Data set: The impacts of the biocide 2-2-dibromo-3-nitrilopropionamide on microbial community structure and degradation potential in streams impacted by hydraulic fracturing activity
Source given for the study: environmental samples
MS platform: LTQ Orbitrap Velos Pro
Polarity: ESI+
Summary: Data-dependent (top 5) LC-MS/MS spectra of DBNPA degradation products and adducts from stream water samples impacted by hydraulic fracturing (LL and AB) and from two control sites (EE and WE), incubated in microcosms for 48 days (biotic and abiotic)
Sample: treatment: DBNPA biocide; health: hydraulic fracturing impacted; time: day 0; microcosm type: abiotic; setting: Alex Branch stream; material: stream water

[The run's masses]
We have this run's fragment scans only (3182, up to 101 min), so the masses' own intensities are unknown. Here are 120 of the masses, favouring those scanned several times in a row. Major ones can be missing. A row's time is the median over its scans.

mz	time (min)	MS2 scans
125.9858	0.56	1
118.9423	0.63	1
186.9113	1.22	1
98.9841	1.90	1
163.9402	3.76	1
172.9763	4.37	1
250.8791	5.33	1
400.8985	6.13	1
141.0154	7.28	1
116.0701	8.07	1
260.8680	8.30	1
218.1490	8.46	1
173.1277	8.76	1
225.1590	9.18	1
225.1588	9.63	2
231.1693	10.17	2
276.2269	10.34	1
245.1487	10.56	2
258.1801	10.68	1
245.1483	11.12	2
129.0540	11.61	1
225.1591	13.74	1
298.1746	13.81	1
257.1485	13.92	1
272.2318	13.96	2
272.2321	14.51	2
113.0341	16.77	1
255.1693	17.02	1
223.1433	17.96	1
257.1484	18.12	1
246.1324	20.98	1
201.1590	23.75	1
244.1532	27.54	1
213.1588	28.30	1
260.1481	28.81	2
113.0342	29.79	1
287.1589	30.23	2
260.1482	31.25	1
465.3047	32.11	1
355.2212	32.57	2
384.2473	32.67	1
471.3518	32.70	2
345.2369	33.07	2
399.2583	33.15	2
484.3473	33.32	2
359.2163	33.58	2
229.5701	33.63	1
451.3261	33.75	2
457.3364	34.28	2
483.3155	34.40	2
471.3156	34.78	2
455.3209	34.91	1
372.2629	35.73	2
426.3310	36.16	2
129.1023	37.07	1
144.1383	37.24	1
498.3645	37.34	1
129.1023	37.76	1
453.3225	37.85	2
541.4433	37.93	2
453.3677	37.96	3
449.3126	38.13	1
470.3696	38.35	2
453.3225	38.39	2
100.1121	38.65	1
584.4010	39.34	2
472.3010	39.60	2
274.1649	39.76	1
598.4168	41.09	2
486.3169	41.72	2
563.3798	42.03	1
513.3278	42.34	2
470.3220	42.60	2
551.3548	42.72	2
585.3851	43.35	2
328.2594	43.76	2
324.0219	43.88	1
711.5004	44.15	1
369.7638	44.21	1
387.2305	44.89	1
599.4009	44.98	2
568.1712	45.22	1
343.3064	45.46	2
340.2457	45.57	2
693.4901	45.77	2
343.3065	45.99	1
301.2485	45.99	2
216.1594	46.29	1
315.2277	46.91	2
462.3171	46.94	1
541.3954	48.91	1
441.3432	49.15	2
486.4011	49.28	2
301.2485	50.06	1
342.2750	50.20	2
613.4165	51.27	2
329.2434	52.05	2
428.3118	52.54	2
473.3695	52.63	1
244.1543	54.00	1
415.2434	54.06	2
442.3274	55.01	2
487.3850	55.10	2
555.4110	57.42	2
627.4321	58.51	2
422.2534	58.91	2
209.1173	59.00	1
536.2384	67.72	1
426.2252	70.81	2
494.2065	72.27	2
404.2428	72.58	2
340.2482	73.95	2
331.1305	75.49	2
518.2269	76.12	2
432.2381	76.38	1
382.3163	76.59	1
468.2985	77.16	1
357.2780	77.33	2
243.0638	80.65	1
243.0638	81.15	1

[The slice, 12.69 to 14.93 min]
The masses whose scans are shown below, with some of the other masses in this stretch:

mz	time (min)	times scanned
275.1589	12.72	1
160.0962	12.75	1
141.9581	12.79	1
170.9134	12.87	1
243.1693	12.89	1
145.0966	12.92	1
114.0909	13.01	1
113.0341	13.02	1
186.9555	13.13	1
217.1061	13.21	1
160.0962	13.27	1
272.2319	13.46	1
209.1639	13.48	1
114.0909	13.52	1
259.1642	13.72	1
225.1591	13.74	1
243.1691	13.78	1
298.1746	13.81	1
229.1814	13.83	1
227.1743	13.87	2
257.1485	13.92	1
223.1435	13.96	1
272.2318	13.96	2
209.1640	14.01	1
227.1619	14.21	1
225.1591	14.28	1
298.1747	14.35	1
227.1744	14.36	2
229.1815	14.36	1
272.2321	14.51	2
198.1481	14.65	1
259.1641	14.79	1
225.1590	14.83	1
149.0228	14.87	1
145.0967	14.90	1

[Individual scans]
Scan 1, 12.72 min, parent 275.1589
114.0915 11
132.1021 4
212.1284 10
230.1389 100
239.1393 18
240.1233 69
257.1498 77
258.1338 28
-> Best ion formula, uncertain: C12H23N2O5+. (p = 0.69).
Peak assignments:
- 114.0915 C6H12NO+
- 132.1021 C6H14NO2+
- 212.1284 C11H18NO3+ (CH5NO2 lost)
- 230.1389 C11H20NO4+ (CH3NO lost)
- 239.1393 C12H19N2O3+ (2 H2O lost)
- 240.1233 C12H18NO4+ (H2O + NH3 lost)
- 257.1498 C12H21N2O4+ (H2O lost)
- 258.1338 C12H20NO5+ (NH3 lost)

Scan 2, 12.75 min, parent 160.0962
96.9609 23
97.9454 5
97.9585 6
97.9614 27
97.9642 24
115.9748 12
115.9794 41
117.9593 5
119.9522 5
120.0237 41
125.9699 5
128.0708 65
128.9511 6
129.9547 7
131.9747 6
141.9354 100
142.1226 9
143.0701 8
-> Best ion formula, uncertain: C7H14NO3+. Some main peaks are unassigned, so the spectrum may be mixed.

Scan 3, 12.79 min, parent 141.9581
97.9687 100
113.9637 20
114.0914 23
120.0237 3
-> Likely inorganic or metal-containing ion. (p = 0.80)

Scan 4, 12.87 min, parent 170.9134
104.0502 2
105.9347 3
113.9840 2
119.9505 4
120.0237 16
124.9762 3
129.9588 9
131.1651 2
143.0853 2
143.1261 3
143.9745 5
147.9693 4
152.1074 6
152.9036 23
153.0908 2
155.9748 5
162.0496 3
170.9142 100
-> Likely inorganic or metal-containing ion. (p = 0.80)

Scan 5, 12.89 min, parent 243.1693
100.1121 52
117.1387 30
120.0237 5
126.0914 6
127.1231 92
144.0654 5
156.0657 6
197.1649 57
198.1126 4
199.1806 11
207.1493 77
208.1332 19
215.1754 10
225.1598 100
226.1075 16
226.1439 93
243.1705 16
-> Ion C12H23N2O3+, likely [M+H]+ of C12H22N2O3; structure open. (p = 0.78).
Structure candidates for C12H22N2O3 [M+H]+, most likely first:
- 14% NCCCCCCNC(=O)CC=CCC(=O)O (in silico)
- 86% none of these
Peak assignments:
- 100.1121 C6H14N+
- 117.1387 C6H17N2+
- 126.0914 C7H12NO+
- 127.1231 C7H15N2+
- 144.0654 C6H10NO3+ (C6H13N lost)
- 156.0657 C7H10NO3+ (C5H13N lost)
- 197.1649 C11H21N2O+ (CH2O2 lost)
- 198.1126 C10H16NO3+ (C2H7N lost)
- 199.1806 C11H23N2O+ (CO2 lost)
- 207.1493 C12H19N2O+ (2 H2O lost)
- 208.1332 C12H18NO2+ (H2O + NH3 lost)
- 215.1754 C11H23N2O2+ (CO lost)
- 225.1598 C12H21N2O2+ (H2O lost)
- 226.1439 C12H20NO3+ (NH3 lost)
- 243.1705 C12H23N2O3+ precursor

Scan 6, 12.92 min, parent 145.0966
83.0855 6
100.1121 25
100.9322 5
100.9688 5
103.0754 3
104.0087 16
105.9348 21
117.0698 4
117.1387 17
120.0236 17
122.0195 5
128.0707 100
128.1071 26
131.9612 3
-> Best ion formula, uncertain: C6H13N2O2+. This spectrum alone may not be enough to confirm it. Some main peaks are unassigned, so the spectrum may be mixed.

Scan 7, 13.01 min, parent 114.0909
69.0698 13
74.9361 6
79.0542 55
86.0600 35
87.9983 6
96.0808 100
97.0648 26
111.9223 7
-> Composition C6H12NO+; not identified further. (p = 1.00).
Peak assignments:
- 69.0698 C5H9+ (CH3NO lost)
- 79.0542 C6H7+ (H2O + NH3 lost)
- 86.0600 C4H8NO+ (C2H4 lost)
- 96.0808 C6H10N+ (H2O lost)
- 97.0648 C6H9O+ (NH3 lost)

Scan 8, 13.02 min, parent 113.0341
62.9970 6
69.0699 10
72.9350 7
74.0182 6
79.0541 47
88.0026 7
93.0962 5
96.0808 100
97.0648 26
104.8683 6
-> Best ion formula, uncertain: C4H5N2O2+. Some main peaks are unassigned, so the spectrum may be mixed.

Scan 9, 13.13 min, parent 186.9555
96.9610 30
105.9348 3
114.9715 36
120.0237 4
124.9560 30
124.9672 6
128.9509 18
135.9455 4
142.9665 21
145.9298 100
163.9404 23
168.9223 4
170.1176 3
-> Likely inorganic or metal-containing ion. (p = 0.80)

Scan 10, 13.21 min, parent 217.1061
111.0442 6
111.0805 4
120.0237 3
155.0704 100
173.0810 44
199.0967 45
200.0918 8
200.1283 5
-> Best ion formula, uncertain: C10H17O5+. This spectrum alone may not be enough to confirm it. (p = 0.70).
Structure candidates, most likely first:
- 9% bis(2-hydroxyethyl) hexanedioate, O=C(CCCCC(=O)OCCO)OCCO as [M+H-H2O]+
- 9% Lactone G (AA-DEG), O=C1CCCCC(=O)OCCOCCO1 as [M+H]+
- 6% 6-[2-(2-hydroxyethoxy)ethoxy]-6-oxohexanoic acid, O=C(O)CCCCC(=O)OCCOCCO as [M+H-H2O]+
- 76% none of these
Peak assignments:
- 111.0442 C6H7O2+
- 111.0805 C7H11O+
- 155.0704 C8H11O3+ (C2H6O2 lost)
- 173.0810 C8H13O4+ (C2H4O lost)
- 199.0967 C10H15O4+ (H2O lost)

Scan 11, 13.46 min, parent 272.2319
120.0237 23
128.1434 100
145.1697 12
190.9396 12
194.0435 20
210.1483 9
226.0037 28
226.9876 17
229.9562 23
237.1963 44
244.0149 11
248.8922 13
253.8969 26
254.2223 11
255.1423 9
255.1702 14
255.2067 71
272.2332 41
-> Best ion formula, uncertain: C14H30N3O2+. This spectrum alone may not be enough to confirm it. (p = 0.57).
Peak assignments:
- 128.1434 C8H18N+
- 145.1697 C8H21N2+
- 237.1963 C14H25N2O+ (H2O + NH3 lost)
- 254.2223 C14H28N3O+ (H2O lost)
- 255.2067 C14H27N2O2+ (NH3 lost)
- 272.2332 C14H30N3O2+ precursor

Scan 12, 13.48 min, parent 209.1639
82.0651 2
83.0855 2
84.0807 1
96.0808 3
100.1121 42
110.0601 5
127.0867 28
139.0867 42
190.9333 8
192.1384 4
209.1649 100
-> Ion C12H21N2O+, likely [M+H]+ of C12H20N2O; structure open. (p = 0.92).
Peak assignments:
- 83.0855 C6H11+
- 96.0808 C6H10N+
- 100.1121 C6H14N+
- 110.0601 C6H8NO+ (C6H13N lost)
- 127.0867 C6H11N2O+ (C6H10 lost)
- 139.0867 C7H11N2O+ (C5H10 lost)
- 192.1384 C12H18NO+ (NH3 lost)
- 209.1649 C12H21N2O+ precursor

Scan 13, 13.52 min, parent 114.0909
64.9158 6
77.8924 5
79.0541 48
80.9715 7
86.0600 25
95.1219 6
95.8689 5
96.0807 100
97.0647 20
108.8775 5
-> Composition C6H12NO+; not identified further. (p = 1.00).
Peak assignments:
- 79.0541 C6H7+ (H2O + NH3 lost)
- 86.0600 C4H8NO+ (C2H4 lost)
- 96.0807 C6H10N+ (H2O lost)
- 97.0647 C6H9O+ (NH3 lost)

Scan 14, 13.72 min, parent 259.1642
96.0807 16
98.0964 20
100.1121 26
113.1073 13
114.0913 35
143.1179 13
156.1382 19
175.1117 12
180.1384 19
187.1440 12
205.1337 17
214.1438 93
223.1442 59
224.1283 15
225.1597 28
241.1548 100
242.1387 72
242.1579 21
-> Ion C12H23N2O4+, likely [M+H]+ of C12H22N2O4; structure open. (p = 0.91).
Peak assignments:
- 96.0807 C6H10N+
- 98.0964 C6H12N+
- 100.1121 C6H14N+
- 113.1073 C6H13N2+
- 114.0913 C6H12NO+
- 143.1179 C7H15N2O+
- 156.1382 C9H18NO+
- 180.1384 C11H18NO+ (CH5NO3 lost)
- 187.1440 C9H19N2O2+ (C3H4O2 lost)
- 205.1337 C12H17N2O+ (3 H2O lost)
- 214.1438 C11H20NO3+ (CH3NO lost)
- 223.1442 C12H19N2O2+ (2 H2O lost)
- 224.1283 C12H18NO3+ (H2O + NH3 lost)
- 241.1548 C12H21N2O3+ (H2O lost)
- 242.1387 C12H20NO4+ (NH3 lost)

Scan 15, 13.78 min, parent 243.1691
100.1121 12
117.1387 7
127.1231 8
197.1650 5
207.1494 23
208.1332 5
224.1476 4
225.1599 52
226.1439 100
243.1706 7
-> Ion C12H23N2O3+, likely [M+H]+ of C12H22N2O3; structure open. (p = 0.85).
Structure candidates for C12H22N2O3 [M+H]+, most likely first:
- 14% NCCCCCCNC(=O)CC=CCC(=O)O (in silico)
- 86% none of these
Peak assignments:
- 100.1121 C6H14N+
- 117.1387 C6H17N2+
- 127.1231 C7H15N2+
- 197.1650 C11H21N2O+ (CH2O2 lost)
- 207.1494 C12H19N2O+ (2 H2O lost)
- 208.1332 C12H18NO2+ (H2O + NH3 lost)
- 225.1599 C12H21N2O2+ (H2O lost)
- 226.1439 C12H20NO3+ (NH3 lost)
- 243.1706 C12H23N2O3+ precursor

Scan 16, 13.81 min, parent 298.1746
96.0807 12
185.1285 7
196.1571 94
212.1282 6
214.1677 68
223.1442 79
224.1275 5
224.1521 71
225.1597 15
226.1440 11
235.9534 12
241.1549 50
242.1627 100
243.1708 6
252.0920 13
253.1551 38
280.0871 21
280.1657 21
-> Formula candidates: C14H24N3O4+ 0.84. Top candidate: [M+H]+ of C14H23N3O4. Under C14H24N3O4+: fragment formulas: 280.1657 C14H22N3O3+, 253.1551 C13H21N2O3+, 243.1708 C12H23N2O3+, 241.1549 C12H21N2O3+, 226.1440 C12H20NO3+, 225.1597 C12H21N2O2+, 224.1275 C12H18NO3+, 223.1442 C12H19N2O2+, 212.1282 C11H18NO3+, 185.1285 C9H17N2O2+, 96.0807 C6H10N+. Neutral losses: H2O to 280.1657, C2H5NO2 to 223.1442.

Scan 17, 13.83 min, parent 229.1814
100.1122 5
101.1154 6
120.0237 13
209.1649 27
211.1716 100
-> Best ion formula, uncertain: C12H23N2O2+. The selected precursor is its M+2 isotope peak.

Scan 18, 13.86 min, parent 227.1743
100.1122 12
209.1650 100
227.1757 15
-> Ion C12H23N2O2+, likely [M+H]+ of C12H22N2O2; structure open. (p = 0.80).
Structure candidates for C12H22N2O2 [M+H]+, most likely first:
- 12% 1,8-diazacyclotetradecane-2,7-dione, O=C1CCCCC(=O)NCCCCCCN1
- 88% none of these
Peak assignments:
- 100.1122 C6H14N+
- 209.1650 C12H21N2O+ (H2O lost)
- 227.1757 C12H23N2O2+ precursor

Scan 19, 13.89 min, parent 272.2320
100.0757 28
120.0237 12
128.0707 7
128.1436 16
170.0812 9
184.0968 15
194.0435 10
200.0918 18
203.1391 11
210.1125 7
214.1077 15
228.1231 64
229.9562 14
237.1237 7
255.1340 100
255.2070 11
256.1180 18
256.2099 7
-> Neutral losses: NH3 to 255.2070.

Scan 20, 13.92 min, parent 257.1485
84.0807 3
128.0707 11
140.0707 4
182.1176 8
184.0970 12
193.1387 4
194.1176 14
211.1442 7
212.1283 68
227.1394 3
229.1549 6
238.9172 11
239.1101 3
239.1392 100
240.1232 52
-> Best ion formula, uncertain: C12H21N2O4+. (p = 0.84).
Peak assignments:
- 128.0707 C6H10NO2+
- 140.0707 C7H10NO2+
- 182.1176 C10H16NO2+ (C2H5NO2 lost)
- 184.0970 C9H14NO3+ (C3H7NO lost)
- 194.1176 C11H16NO2+ (CH5NO2 lost)
- 211.1442 C11H19N2O2+ (CH2O2 lost)
- 212.1283 C11H18NO3+ (CH3NO lost)
- 229.1549 C11H21N2O3+ (CO lost)
- 239.1392 C12H19N2O3+ (H2O lost)
- 240.1232 C12H18NO4+ (NH3 lost)

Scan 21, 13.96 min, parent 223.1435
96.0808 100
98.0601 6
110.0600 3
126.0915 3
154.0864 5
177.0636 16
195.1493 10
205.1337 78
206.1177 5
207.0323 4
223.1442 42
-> Composition C12H19N2O2+; not identified further. (p = 0.99).
Peak assignments:
- 96.0808 C6H10N+
- 98.0601 C5H8NO+
- 154.0864 C8H12NO2+ (C4H7N lost)
- 195.1493 C11H19N2O+ (CO lost)
- 205.1337 C12H17N2O+ (H2O lost)
- 206.1177 C12H16NO2+ (NH3 lost)
- 223.1442 C12H19N2O2+ precursor

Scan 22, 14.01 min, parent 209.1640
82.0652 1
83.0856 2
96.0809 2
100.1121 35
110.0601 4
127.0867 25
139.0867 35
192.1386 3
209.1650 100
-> Ion C12H21N2O+, likely [M+H]+ of C12H20N2O; structure open. (p = 0.92).
Peak assignments:
- 83.0856 C6H11+
- 96.0809 C6H10N+
- 100.1121 C6H14N+
- 110.0601 C6H8NO+ (C6H13N lost)
- 127.0867 C6H11N2O+ (C6H10 lost)
- 139.0867 C7H11N2O+ (C5H10 lost)
- 192.1386 C12H18NO+ (NH3 lost)
- 209.1650 C12H21N2O+ precursor

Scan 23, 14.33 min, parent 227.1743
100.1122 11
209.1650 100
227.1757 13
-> Ion C12H23N2O2+, likely [M+H]+ of C12H22N2O2; structure open. (p = 0.80).
Structure candidates for C12H22N2O2 [M+H]+, most likely first:
- 12% 1,8-diazacyclotetradecane-2,7-dione, O=C1CCCCC(=O)NCCCCCCN1
- 88% none of these
Peak assignments:
- 100.1122 C6H14N+
- 209.1650 C12H21N2O+ (H2O lost)
- 227.1757 C12H23N2O2+ precursor

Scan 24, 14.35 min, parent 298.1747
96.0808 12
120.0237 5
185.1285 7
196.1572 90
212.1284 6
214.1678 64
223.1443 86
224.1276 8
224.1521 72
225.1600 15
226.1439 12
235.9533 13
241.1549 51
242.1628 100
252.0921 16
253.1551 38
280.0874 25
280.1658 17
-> Formula candidates: C14H24N3O4+ 0.64. Top candidate: [M+H]+ of C14H23N3O4. Under C14H24N3O4+: fragment formulas: 280.1658 C14H22N3O3+, 253.1551 C13H21N2O3+, 241.1549 C12H21N2O3+, 226.1439 C12H20NO3+, 225.1600 C12H21N2O2+, 224.1276 C12H18NO3+, 223.1443 C12H19N2O2+, 212.1284 C11H18NO3+, 185.1285 C9H17N2O2+, 96.0808 C6H10N+. Neutral losses: H2O to 280.1658, C2H5NO2 to 223.1443.

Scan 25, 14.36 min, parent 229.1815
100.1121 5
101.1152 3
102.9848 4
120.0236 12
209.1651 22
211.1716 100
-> Best ion formula, uncertain: C12H23N2O2+. The selected precursor is its M+2 isotope peak.

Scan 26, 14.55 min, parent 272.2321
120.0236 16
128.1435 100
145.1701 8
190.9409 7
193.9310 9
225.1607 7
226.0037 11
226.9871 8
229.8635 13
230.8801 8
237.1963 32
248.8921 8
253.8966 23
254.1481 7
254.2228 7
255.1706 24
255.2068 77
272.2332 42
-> Formula candidates: C14H30N3O2+ 0.85. Top candidate: [M+H]+ of C14H29N3O2. Under C14H30N3O2+: fragments: 255.2068 C14H27N2O2+, 254.2228 C14H28N3O+, 237.1963 C14H25N2O+, 145.1701 C8H21N2+, 128.1435 C8H18N+. Neutral losses: NH3 to 255.2068, H2O + NH3 to 237.1963.

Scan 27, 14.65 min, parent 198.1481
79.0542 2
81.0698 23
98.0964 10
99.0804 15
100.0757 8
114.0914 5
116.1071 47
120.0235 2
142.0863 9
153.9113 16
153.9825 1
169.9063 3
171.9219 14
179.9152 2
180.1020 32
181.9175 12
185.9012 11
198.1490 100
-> Ion C11H20NO2+, likely [M+H]+ of C11H19NO2; structure open. (p = 0.90).
Structure candidates for C11H19NO2 [M+H]+, most likely first:
- 13% C=CCCC(=O)NCCCCCC=O (in silico)
- 9% N-(3-hydroxy-2,2-dimethylcyclobutyl)-3-methylbut-2-enamide, CC(C)=CC(=O)NC1CC(O)C1(C)C
- 3% N-(4-hydroxycyclohexyl)-3-methylbut-2-enamide, CC(C)=CC(=O)NC1CCC(O)CC1
- 75% none of these
Peak assignments:
- 81.0698 C6H9+
- 98.0964 C6H12N+
- 99.0804 C6H11O+ (C5H9NO lost)
- 100.0757 C5H10NO+ (C6H10O lost)
- 114.0914 C6H12NO+ (C5H8O lost)
- 116.1071 C6H14NO+ (C5H6O lost)
- 142.0863 C7H12NO2+ (C4H8 lost)
- 198.1490 C11H20NO2+ precursor

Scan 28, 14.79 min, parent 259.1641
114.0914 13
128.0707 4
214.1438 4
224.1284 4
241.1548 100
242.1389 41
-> Ion C12H23N2O4+, likely [M+H]+ of C12H22N2O4; structure open. (p = 0.78).
Peak assignments:
- 114.0914 C6H12NO+
- 224.1284 C12H18NO3+ (H2O + NH3 lost)
- 241.1548 C12H21N2O3+ (H2O lost)
- 242.1389 C12H20NO4+ (NH3 lost)

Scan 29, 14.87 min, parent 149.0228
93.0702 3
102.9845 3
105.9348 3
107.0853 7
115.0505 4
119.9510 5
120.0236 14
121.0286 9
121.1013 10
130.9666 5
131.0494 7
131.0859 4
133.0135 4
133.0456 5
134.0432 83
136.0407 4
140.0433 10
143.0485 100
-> Best ion formula, uncertain: C8H5O3+. This spectrum alone may not be enough to confirm it. Some main peaks are unassigned, so the spectrum may be mixed.

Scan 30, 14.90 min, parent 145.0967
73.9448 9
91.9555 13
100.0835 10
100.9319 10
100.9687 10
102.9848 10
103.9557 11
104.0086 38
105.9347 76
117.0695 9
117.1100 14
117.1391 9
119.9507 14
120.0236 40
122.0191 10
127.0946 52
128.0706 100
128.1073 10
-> Composition C6H13N2O2+; not identified further. Some main peaks are unassigned, so the spectrum may be mixed.

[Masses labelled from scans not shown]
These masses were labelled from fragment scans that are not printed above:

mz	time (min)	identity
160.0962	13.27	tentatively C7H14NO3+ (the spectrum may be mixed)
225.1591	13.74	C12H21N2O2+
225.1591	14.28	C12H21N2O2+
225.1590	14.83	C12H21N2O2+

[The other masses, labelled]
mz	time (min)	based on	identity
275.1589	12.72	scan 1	tentatively C12H23N2O5+
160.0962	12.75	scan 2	tentatively C7H14NO3+ (the spectrum may be mixed)
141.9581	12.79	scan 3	probably an inorganic or metal-containing ion
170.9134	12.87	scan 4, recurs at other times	probably an inorganic or metal-containing ion (perhaps background, or a peak's tail)
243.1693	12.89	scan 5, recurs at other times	probably C12H22N2O3 [M+H]+ (perhaps background, or a peak's tail)
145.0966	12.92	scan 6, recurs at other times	tentatively C6H13N2O2+ (the spectrum may be mixed) (perhaps background, or a peak's tail)
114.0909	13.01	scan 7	C6H12NO+
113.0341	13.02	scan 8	tentatively C4H5N2O2+ (the spectrum may be mixed)
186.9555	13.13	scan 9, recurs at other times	probably an inorganic or metal-containing ion (perhaps background, or a peak's tail)
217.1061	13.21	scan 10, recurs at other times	tentatively C10H17O5+ (perhaps background, or a peak's tail)
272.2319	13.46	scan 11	tentatively C14H30N3O2+
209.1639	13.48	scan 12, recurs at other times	probably C12H20N2O [M+H]+ (perhaps background, or a peak's tail)
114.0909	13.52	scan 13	C6H12NO+
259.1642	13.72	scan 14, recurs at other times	probably C12H22N2O4 [M+H]+ (perhaps background, or a peak's tail)
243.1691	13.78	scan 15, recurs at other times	probably C12H22N2O3 [M+H]+ (perhaps background, or a peak's tail)
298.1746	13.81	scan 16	unknown
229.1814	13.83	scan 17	perhaps an isotope peak of C12H23N2O2+
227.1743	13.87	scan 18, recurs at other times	probably C12H22N2O2 [M+H]+ (perhaps background, or a peak's tail)
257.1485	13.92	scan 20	tentatively C12H21N2O4+
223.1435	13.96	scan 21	C12H19N2O2+
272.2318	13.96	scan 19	unknown
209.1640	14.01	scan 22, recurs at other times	probably C12H20N2O [M+H]+ (perhaps background, or a peak's tail)
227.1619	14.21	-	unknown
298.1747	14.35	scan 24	unknown
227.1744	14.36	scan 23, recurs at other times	probably C12H22N2O2 [M+H]+ (perhaps background, or a peak's tail)
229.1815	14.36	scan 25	perhaps an isotope peak of C12H23N2O2+
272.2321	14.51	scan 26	unknown
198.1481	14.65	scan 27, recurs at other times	probably C11H19NO2 [M+H]+ (perhaps background, or a peak's tail)
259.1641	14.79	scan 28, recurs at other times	probably C12H22N2O4 [M+H]+ (perhaps background, or a peak's tail)
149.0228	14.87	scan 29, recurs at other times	tentatively C8H5O3+ (the spectrum may be mixed) (perhaps background, or a peak's tail)
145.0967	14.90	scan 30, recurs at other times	probably C6H13N2O2+ (the spectrum may be mixed) (perhaps background, or a peak's tail)